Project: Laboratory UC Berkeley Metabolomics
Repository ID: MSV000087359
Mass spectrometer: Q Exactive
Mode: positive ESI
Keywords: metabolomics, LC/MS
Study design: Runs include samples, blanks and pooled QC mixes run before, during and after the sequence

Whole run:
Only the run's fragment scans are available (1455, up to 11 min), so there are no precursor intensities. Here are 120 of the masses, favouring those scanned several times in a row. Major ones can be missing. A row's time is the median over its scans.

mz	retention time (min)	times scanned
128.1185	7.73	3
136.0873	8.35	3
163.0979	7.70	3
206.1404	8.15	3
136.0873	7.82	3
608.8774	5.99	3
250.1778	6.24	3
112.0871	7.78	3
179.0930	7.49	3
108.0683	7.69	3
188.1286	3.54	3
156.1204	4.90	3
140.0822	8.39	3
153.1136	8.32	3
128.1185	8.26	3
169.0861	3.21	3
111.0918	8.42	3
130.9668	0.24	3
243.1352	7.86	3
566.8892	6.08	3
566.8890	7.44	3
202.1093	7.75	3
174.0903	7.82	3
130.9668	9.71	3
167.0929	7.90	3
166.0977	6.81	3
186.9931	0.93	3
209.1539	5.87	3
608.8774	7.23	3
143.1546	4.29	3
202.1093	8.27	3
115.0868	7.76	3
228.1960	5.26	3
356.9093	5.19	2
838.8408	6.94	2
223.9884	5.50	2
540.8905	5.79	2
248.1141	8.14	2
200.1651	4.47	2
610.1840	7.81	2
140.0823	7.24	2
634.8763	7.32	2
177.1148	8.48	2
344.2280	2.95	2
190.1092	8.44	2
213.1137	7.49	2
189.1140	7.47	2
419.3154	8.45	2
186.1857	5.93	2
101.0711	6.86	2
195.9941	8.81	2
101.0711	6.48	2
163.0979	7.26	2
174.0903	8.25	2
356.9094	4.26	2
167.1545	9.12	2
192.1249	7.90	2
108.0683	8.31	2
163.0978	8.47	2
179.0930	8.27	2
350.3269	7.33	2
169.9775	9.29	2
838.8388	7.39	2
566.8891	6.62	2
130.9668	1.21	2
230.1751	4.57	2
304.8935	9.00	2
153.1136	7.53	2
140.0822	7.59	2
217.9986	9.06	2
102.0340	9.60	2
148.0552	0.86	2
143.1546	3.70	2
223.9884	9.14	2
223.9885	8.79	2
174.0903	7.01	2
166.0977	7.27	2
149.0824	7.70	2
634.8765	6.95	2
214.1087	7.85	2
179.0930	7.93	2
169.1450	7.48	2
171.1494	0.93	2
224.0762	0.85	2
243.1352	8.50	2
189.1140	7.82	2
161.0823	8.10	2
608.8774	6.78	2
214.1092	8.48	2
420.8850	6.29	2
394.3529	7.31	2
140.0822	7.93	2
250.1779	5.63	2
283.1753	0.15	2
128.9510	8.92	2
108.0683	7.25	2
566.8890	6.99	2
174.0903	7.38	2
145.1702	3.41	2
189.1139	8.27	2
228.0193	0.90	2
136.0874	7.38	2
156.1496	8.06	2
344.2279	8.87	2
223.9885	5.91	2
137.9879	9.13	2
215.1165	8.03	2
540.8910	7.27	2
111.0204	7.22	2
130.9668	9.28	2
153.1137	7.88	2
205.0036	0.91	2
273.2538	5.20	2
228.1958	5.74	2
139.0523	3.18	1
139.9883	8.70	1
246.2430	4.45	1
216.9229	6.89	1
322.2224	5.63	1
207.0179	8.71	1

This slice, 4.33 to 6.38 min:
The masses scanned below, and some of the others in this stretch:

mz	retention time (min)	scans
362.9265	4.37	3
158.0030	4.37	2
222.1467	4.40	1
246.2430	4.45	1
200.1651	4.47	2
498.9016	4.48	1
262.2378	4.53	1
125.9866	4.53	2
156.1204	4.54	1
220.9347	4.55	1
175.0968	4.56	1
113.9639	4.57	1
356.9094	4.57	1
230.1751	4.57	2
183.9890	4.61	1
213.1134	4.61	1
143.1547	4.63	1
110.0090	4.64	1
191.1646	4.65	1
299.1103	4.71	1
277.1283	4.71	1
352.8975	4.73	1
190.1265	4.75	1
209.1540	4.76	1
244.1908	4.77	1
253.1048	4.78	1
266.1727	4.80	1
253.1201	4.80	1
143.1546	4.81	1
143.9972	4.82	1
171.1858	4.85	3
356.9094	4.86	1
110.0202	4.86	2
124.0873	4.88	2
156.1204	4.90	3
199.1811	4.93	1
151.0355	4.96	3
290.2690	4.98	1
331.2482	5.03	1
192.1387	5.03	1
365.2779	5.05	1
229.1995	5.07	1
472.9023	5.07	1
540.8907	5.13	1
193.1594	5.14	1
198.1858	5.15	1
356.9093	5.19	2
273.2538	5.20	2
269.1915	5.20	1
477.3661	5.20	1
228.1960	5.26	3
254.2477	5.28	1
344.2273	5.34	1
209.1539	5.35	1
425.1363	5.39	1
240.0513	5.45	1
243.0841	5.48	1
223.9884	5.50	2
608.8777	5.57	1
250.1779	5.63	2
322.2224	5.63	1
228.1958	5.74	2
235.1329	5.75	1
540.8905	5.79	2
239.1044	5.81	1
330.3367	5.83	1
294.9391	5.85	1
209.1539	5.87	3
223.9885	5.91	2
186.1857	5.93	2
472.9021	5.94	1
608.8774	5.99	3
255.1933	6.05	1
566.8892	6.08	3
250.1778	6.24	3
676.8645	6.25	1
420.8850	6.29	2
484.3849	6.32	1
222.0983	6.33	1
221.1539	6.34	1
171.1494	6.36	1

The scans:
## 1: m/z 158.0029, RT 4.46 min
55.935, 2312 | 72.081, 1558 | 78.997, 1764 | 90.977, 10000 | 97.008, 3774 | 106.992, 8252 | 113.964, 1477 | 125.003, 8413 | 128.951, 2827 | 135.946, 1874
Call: Not annotated.

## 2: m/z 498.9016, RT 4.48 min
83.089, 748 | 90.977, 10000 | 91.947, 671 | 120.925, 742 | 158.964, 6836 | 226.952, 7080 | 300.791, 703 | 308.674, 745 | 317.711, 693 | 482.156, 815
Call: Reads as salt cluster ion.

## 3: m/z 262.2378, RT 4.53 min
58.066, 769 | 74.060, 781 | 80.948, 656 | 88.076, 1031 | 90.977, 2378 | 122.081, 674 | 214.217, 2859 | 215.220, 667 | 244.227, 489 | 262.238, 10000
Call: Ion formula probably C14H32NO3+. A better scan would help confirm this.
Assigned peaks:
262.238 C14H32NO3+ (precursor)
244.227 C14H30NO2+ (loss of H2O)
214.217 C13H28NO+ (loss of CH4O2)
122.081 C4H12NO3+ (loss of C10H20)
88.076 C4H10NO+ (loss of C10H22O2)
74.060 C3H8NO+ (loss of C11H24O2)
58.066 C3H8N+

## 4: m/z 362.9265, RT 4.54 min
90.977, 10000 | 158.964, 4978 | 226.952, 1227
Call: Reads as salt cluster ion.

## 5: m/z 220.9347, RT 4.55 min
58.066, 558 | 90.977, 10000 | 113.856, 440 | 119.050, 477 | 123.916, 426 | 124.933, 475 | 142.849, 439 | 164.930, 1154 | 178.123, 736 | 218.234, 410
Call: Reads as inorganic or metal-containing ion. A better scan would help confirm this.

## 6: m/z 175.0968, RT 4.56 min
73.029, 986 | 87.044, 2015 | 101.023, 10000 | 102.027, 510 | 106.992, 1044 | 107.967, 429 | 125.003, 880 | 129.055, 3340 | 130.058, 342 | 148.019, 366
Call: [M+H]+ of C8H14O4, probably Diethyl succinate, CCOC(=O)CCC(=O)OCC.
Chance of each structure for C8H14O4 [M+H]+:
Diethyl succinate, CCOC(=O)CCC(=O)OCC 0.70
other 0.30
Assigned peaks:
129.055 C6H9O3+ (loss of C2H6O)
101.023 C4H5O3+ (loss of C4H10O)
87.044 C4H7O2+ from *CC(=O)OCC
73.029 C3H5O2+ (loss of C5H10O2)

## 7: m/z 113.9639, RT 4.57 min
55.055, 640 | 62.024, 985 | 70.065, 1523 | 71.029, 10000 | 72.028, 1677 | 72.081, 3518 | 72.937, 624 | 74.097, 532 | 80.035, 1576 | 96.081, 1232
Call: Unknown.

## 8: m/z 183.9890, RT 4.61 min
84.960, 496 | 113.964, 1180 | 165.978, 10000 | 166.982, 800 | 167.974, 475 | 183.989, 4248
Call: Reads as inorganic or metal-containing ion.

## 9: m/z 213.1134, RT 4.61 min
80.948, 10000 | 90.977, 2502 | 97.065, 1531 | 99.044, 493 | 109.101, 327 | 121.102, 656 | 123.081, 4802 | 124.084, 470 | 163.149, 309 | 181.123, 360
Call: Ion formula probably C11H17O4+. This spectrum alone may not be enough to confirm it. Some main peaks are unassigned, so the spectrum may be mixed.

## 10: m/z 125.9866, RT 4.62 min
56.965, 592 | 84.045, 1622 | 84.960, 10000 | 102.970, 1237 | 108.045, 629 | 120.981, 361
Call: Reads as calcium adduct ion (CaC3H4NO2+).

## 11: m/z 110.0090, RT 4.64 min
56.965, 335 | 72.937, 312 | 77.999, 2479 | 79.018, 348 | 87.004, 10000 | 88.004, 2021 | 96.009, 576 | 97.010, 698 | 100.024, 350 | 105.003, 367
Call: Reads as magnesium adduct ion (MgC3H4NO2+).

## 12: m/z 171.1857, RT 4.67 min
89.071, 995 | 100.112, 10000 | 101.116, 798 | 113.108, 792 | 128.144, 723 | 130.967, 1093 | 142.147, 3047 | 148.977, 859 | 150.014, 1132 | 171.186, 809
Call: Likely formula C10H22N2 ([M+H]+, ion C10H23N2+).
Chance of each structure for C10H22N2 [M+H]+:
N,N,N',N'-tetraethylethene-1,2-diamine, CCN(C=CN(CC)CC)CC 0.17
other 0.83
Assigned peaks:
171.186 C10H23N2+ (precursor)
128.144 C8H18N+ (loss of C2H5N)
113.108 C6H13N2+ (loss of C4H10)
100.112 C6H14N+ (loss of C4H9N)

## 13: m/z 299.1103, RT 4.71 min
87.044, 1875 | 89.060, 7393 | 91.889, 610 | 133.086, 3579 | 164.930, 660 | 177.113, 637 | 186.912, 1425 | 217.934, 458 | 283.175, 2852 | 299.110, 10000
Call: [M+Na]+ of C12H20O7, probably Triethyl citrate, CCOC(=O)CC(O)(CC(=O)OCC)C(=O)OCC. Class: Carboxylic acids and derivatives. Another ion of the same compound would help confirm this.
Assigned peaks:
299.110 C12H20NaO7+ (precursor)
177.113 C8H17O4+ (loss of C4H3NaO3)
133.086 C6H13O3+ (loss of C6H7NaO4)
89.060 C4H9O2+ from *CC(=O)OCC
87.044 C4H7O2+ from *CC(=O)OCC

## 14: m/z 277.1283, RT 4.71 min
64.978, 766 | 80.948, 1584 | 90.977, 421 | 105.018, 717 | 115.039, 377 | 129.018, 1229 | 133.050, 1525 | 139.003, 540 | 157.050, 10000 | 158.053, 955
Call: Appears at about the same time as scan 13, and the two masses fit one molecule, C12H20O7, as [M+Na]+ there and [M+H]+ here. [M+H]+ of C12H20O7, probably Triethyl citrate, CCOC(=O)CC(O)(CC(=O)OCC)C(=O)OCC. Class: Carboxylic acids and derivatives.
Chance of each structure for C12H20O7 [M+H]+:
Triethyl citrate, CCOC(=O)CC(O)(CC(=O)OCC)C(=O)OCC 0.84
other 0.16
Assigned peaks:
157.050 C7H9O4+ (loss of C5H12O3)
133.050 C5H9O4+ (loss of C7H12O3)
129.018 C5H5O4+ (loss of C7H16O3)
105.018 C3H5O4+ (loss of C9H16O3)

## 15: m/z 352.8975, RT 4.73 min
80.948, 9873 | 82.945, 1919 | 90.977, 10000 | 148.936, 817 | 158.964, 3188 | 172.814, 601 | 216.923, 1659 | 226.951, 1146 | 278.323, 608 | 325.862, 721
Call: Reads as inorganic or metal-containing ion.

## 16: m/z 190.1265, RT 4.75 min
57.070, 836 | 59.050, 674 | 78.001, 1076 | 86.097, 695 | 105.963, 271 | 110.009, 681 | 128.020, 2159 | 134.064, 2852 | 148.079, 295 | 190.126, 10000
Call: Ion formula probably C9H20NOS+.
Chance of each structure for C9H19NOS [M+H]+:
dibutylcarbamothioic S-acid, CCCCN(CCCC)C(=O)S 0.15
other 0.85
Assigned peaks:
190.126 C9H20NOS+ (precursor)
148.079 C6H14NOS+ (loss of C3H6)
134.064 C5H12NOS+ (loss of C4H8)
86.097 C5H12N+ (loss of C4H8OS)
78.001 CH4NOS+ (loss of C8H16)
59.050 C3H7O+ (loss of C6H13NS)
57.070 C4H9+ (loss of C5H11NOS)

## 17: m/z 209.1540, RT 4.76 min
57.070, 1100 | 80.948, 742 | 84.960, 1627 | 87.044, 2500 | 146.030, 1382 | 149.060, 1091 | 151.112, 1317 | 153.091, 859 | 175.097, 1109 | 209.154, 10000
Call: The ion is C13H21O2+. A better scan would help confirm this.
Chance of each structure for C13H20O2 [M+H]+:
CC(=O)C=CC12OC1(C)CCCC2(C)C 0.42
4-methyl-2-(4-prop-1-en-2-ylcyclohexen-1-yl)-1,3-dioxolane, C=C(C)C1CC=C(C2OCC(C)O2)CC1 0.14
8-(3-methylbut-2-enyl)-1,4-dioxaspiro[4.5]dec-7-ene, CC(C)=CCC1=CCC2(CC1)OCCO2 0.05
other 0.39
Assigned peaks:
209.154 C13H21O2+ (precursor)
153.091 C9H13O2+ (loss of C4H8)
151.112 C10H15O+ (loss of C3H6O)
87.044 C4H7O2+ (loss of C9H14)
57.070 C4H9+ (loss of C9H12O2)

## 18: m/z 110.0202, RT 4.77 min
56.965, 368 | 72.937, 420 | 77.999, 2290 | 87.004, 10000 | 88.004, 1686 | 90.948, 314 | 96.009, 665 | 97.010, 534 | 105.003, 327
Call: Reads as inorganic or metal-containing ion. A better scan would help confirm this.

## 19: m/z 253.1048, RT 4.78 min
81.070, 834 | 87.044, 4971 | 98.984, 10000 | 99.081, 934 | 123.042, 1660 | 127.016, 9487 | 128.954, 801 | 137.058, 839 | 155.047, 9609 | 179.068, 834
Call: Ion formula probably C11H18NaO5+. This spectrum alone may not be enough to confirm it.
Assigned peaks:
179.068 C8H12NaO3+ (loss of C3H6O2)
137.058 C6H10NaO2+ (loss of C5H8O3)
123.042 C5H8NaO2+ (loss of C6H10O3)
99.081 C6H11O+ (loss of C5H7NaO4)
87.044 C4H7O2+ (loss of C7H11NaO3)
81.070 C6H9+ (loss of C5H9NaO5)

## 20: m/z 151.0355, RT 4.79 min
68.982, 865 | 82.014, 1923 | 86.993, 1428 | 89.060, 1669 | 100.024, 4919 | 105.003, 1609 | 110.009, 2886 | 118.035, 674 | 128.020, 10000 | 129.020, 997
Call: Reads as magnesium adduct ion (MgC5H7N2O2+).

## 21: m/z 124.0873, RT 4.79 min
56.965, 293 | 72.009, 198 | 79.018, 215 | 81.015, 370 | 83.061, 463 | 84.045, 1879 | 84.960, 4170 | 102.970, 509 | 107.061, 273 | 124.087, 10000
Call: Ion formula probably C6H10N3+. This spectrum alone may not be enough to confirm it.

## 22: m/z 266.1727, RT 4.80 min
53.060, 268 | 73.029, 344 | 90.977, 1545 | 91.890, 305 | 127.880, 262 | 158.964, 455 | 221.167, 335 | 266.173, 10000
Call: The ion is C13H25NNaO3+. Another ion of the same compound would help confirm this.

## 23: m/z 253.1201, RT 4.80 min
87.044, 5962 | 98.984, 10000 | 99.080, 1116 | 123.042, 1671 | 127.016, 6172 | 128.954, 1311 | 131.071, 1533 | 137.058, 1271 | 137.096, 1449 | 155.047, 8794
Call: Likely formula C10H21O5P ([M+H]+, ion C10H22O5P+). Class: Organic phosphoric acids and derivatives.
Chance of each structure for C10H21O5P [M+H]+:
diethoxyphosphoryl hexanoate, CCCCCC(=O)OP(=O)(OCC)OCC 0.06
diethyl [(1S,2R)-2-hydroxycyclohexyl] phosphate, CCOP(=O)(OCC)OC1CCCCC1O 0.05
other 0.89
Assigned peaks:
155.047 C4H12O4P+ (loss of C6H10O)
137.096 C9H13O+
127.016 C2H8O4P+ (loss of C8H14O)
99.080 C6H11O+ (loss of C4H11O4P)
98.984 H4O4P+ (loss of C10H18O)
87.044 C4H7O2+ (loss of C6H15O3P)

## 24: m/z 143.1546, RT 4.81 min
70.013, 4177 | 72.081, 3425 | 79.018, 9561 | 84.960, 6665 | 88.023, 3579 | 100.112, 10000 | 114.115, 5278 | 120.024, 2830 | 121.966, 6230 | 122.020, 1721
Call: Likely formula C8H18N2 ([M+H]+, ion C8H19N2+). Some main peaks are unassigned, so the spectrum may be mixed.

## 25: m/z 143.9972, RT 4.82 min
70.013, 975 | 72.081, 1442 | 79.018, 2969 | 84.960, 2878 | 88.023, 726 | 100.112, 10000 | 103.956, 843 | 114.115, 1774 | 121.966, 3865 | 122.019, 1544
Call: Low-mass fragments fit 79.018 C5H3O+.

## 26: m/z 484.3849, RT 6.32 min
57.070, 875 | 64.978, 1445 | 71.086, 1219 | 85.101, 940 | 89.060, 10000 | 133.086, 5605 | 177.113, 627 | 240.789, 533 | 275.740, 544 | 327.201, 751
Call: [M+NH4]+ of C24H50O8; a weak lead is CCCCCCCCCCOCCOCCOCCOCCOCCOCCOCCO or something close to it.
Assigned peaks:
327.201 C14H31O8+ (loss of C10H23N)
177.113 C8H17O4+
133.086 C6H13O3+
89.060 C4H9O2+
85.101 C6H13+
71.086 C5H11+
57.070 C4H9+

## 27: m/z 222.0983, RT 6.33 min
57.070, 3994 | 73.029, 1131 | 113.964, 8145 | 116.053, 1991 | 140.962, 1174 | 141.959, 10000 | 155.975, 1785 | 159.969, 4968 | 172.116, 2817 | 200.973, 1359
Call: Likely formula C9H19NOS2 ([M+H]+, ion C9H20NOS2+). Some main peaks are unassigned, so the spectrum may be mixed.

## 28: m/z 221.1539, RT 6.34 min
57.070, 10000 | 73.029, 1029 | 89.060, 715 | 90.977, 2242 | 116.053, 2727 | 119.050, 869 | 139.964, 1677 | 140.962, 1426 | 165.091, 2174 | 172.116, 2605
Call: Likely formula C14H20O2 ([M+H]+, ion C14H21O2+).
Assigned peaks:
165.091 C10H13O2+ (loss of C4H8)
119.050 C8H7O+ (loss of C6H14O)
73.029 C3H5O2+ (loss of C11H16)
57.070 C4H9+ (loss of C10H12O2)

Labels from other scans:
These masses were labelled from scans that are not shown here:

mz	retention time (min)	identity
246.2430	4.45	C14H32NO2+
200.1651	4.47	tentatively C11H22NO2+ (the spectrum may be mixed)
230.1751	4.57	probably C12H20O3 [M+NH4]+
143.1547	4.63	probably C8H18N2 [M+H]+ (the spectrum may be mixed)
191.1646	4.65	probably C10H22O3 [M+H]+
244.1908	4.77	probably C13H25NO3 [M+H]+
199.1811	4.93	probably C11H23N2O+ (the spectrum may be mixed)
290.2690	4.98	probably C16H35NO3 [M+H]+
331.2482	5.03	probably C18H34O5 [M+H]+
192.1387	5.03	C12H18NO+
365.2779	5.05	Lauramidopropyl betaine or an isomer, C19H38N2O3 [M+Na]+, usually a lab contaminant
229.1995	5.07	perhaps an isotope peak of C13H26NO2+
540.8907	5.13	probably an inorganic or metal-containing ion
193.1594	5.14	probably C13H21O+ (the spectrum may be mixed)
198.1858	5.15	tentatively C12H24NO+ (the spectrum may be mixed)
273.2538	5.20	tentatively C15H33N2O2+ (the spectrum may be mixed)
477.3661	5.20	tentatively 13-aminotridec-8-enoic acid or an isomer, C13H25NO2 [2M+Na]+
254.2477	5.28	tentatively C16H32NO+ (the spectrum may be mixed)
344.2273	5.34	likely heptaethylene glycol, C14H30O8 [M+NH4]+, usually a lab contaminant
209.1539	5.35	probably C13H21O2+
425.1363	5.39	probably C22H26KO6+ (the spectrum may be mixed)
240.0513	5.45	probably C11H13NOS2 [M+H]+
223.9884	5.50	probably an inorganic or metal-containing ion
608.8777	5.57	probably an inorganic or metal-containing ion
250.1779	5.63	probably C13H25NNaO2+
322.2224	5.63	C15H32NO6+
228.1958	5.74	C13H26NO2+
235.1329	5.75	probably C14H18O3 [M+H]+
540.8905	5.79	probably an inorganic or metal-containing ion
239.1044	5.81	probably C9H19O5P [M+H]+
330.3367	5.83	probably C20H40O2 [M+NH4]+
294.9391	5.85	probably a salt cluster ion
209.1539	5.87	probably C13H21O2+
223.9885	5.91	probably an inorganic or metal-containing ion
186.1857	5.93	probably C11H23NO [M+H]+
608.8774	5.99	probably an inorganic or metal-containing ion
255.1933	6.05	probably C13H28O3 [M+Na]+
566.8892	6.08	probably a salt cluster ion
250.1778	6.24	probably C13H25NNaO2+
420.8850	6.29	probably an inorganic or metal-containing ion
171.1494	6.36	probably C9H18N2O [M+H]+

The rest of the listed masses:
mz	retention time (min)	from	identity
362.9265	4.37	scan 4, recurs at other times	probably a salt cluster ion (perhaps background, or a peak's tail)
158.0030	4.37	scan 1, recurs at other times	unknown (perhaps background, or a peak's tail)
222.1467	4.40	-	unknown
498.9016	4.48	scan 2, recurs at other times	probably a salt cluster ion (perhaps background, or a peak's tail)
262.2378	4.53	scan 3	tentatively C14H32NO3+
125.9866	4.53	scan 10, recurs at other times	probably a calcium adduct ion (perhaps background, or a peak's tail)
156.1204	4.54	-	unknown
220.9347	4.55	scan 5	probably an inorganic or metal-containing ion
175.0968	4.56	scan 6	likely Diethyl succinate, C8H14O4 [M+H]+
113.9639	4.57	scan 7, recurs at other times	unknown (perhaps background, or a peak's tail)
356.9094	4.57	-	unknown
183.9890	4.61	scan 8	probably an inorganic or metal-containing ion
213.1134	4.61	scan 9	tentatively C11H17O4+ (the spectrum may be mixed)
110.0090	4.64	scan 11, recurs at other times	probably a magnesium adduct ion (perhaps background, or a peak's tail)
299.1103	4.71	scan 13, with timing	probably [M+Na]+ of the molecule that gives 277.1283 (likely Triethyl citrate), usually a lab contaminant
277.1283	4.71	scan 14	likely Triethyl citrate, C12H20O7 [M+H]+, usually a lab contaminant
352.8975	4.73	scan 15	probably an inorganic or metal-containing ion
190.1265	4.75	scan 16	tentatively C9H20NOS+
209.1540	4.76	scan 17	probably C13H21O2+
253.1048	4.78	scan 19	tentatively C11H18NaO5+
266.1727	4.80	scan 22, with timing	probably [M+Na]+ of the molecule that gives 244.1908 (C13H25NO3)
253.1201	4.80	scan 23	probably C10H21O5P [M+H]+
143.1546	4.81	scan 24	probably C8H18N2 [M+H]+ (the spectrum may be mixed)
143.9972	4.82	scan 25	unknown
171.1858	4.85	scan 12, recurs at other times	probably C10H22N2 [M+H]+ (perhaps background, or a peak's tail)
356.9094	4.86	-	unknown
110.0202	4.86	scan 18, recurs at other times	probably an inorganic or metal-containing ion (perhaps background, or a peak's tail)
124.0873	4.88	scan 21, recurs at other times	tentatively C6H10N3+ (perhaps background, or a peak's tail)
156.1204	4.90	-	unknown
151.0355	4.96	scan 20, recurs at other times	probably a magnesium adduct ion (perhaps background, or a peak's tail)
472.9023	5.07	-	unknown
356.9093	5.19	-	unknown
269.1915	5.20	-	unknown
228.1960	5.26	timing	probably [M+H]+ of the molecule that gives 477.3661 (tentatively 13-aminotridec-8-enoic acid or an isomer)
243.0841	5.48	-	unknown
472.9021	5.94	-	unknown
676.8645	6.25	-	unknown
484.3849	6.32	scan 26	tentatively CCCCCCCCCCOCCOCCOCCOCCOCCOCCOCCO or an isomer, C24H50O8 [M+NH4]+, usually a lab contaminant
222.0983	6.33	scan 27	probably C9H19NOS2 [M+H]+ (the spectrum may be mixed)
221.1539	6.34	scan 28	probably C14H20O2 [M+H]+

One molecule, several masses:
- At 4.71 min, 2 masses probably come from one molecule, likely Triethyl citrate (C12H20O7), usually a lab contaminant: 277.1283 [M+H]+ and 299.1103 [M+Na]+.
- At 4.77 min, 2 masses probably come from one molecule, C13H25NO3: 244.1908 [M+H]+ and 266.1727 [M+Na]+.
- At 5.20 min, 2 masses probably come from one molecule, tentatively 13-aminotridec-8-enoic acid or an isomer (C13H25NO2): 477.3661 [2M+Na]+ and 228.1960 [M+H]+.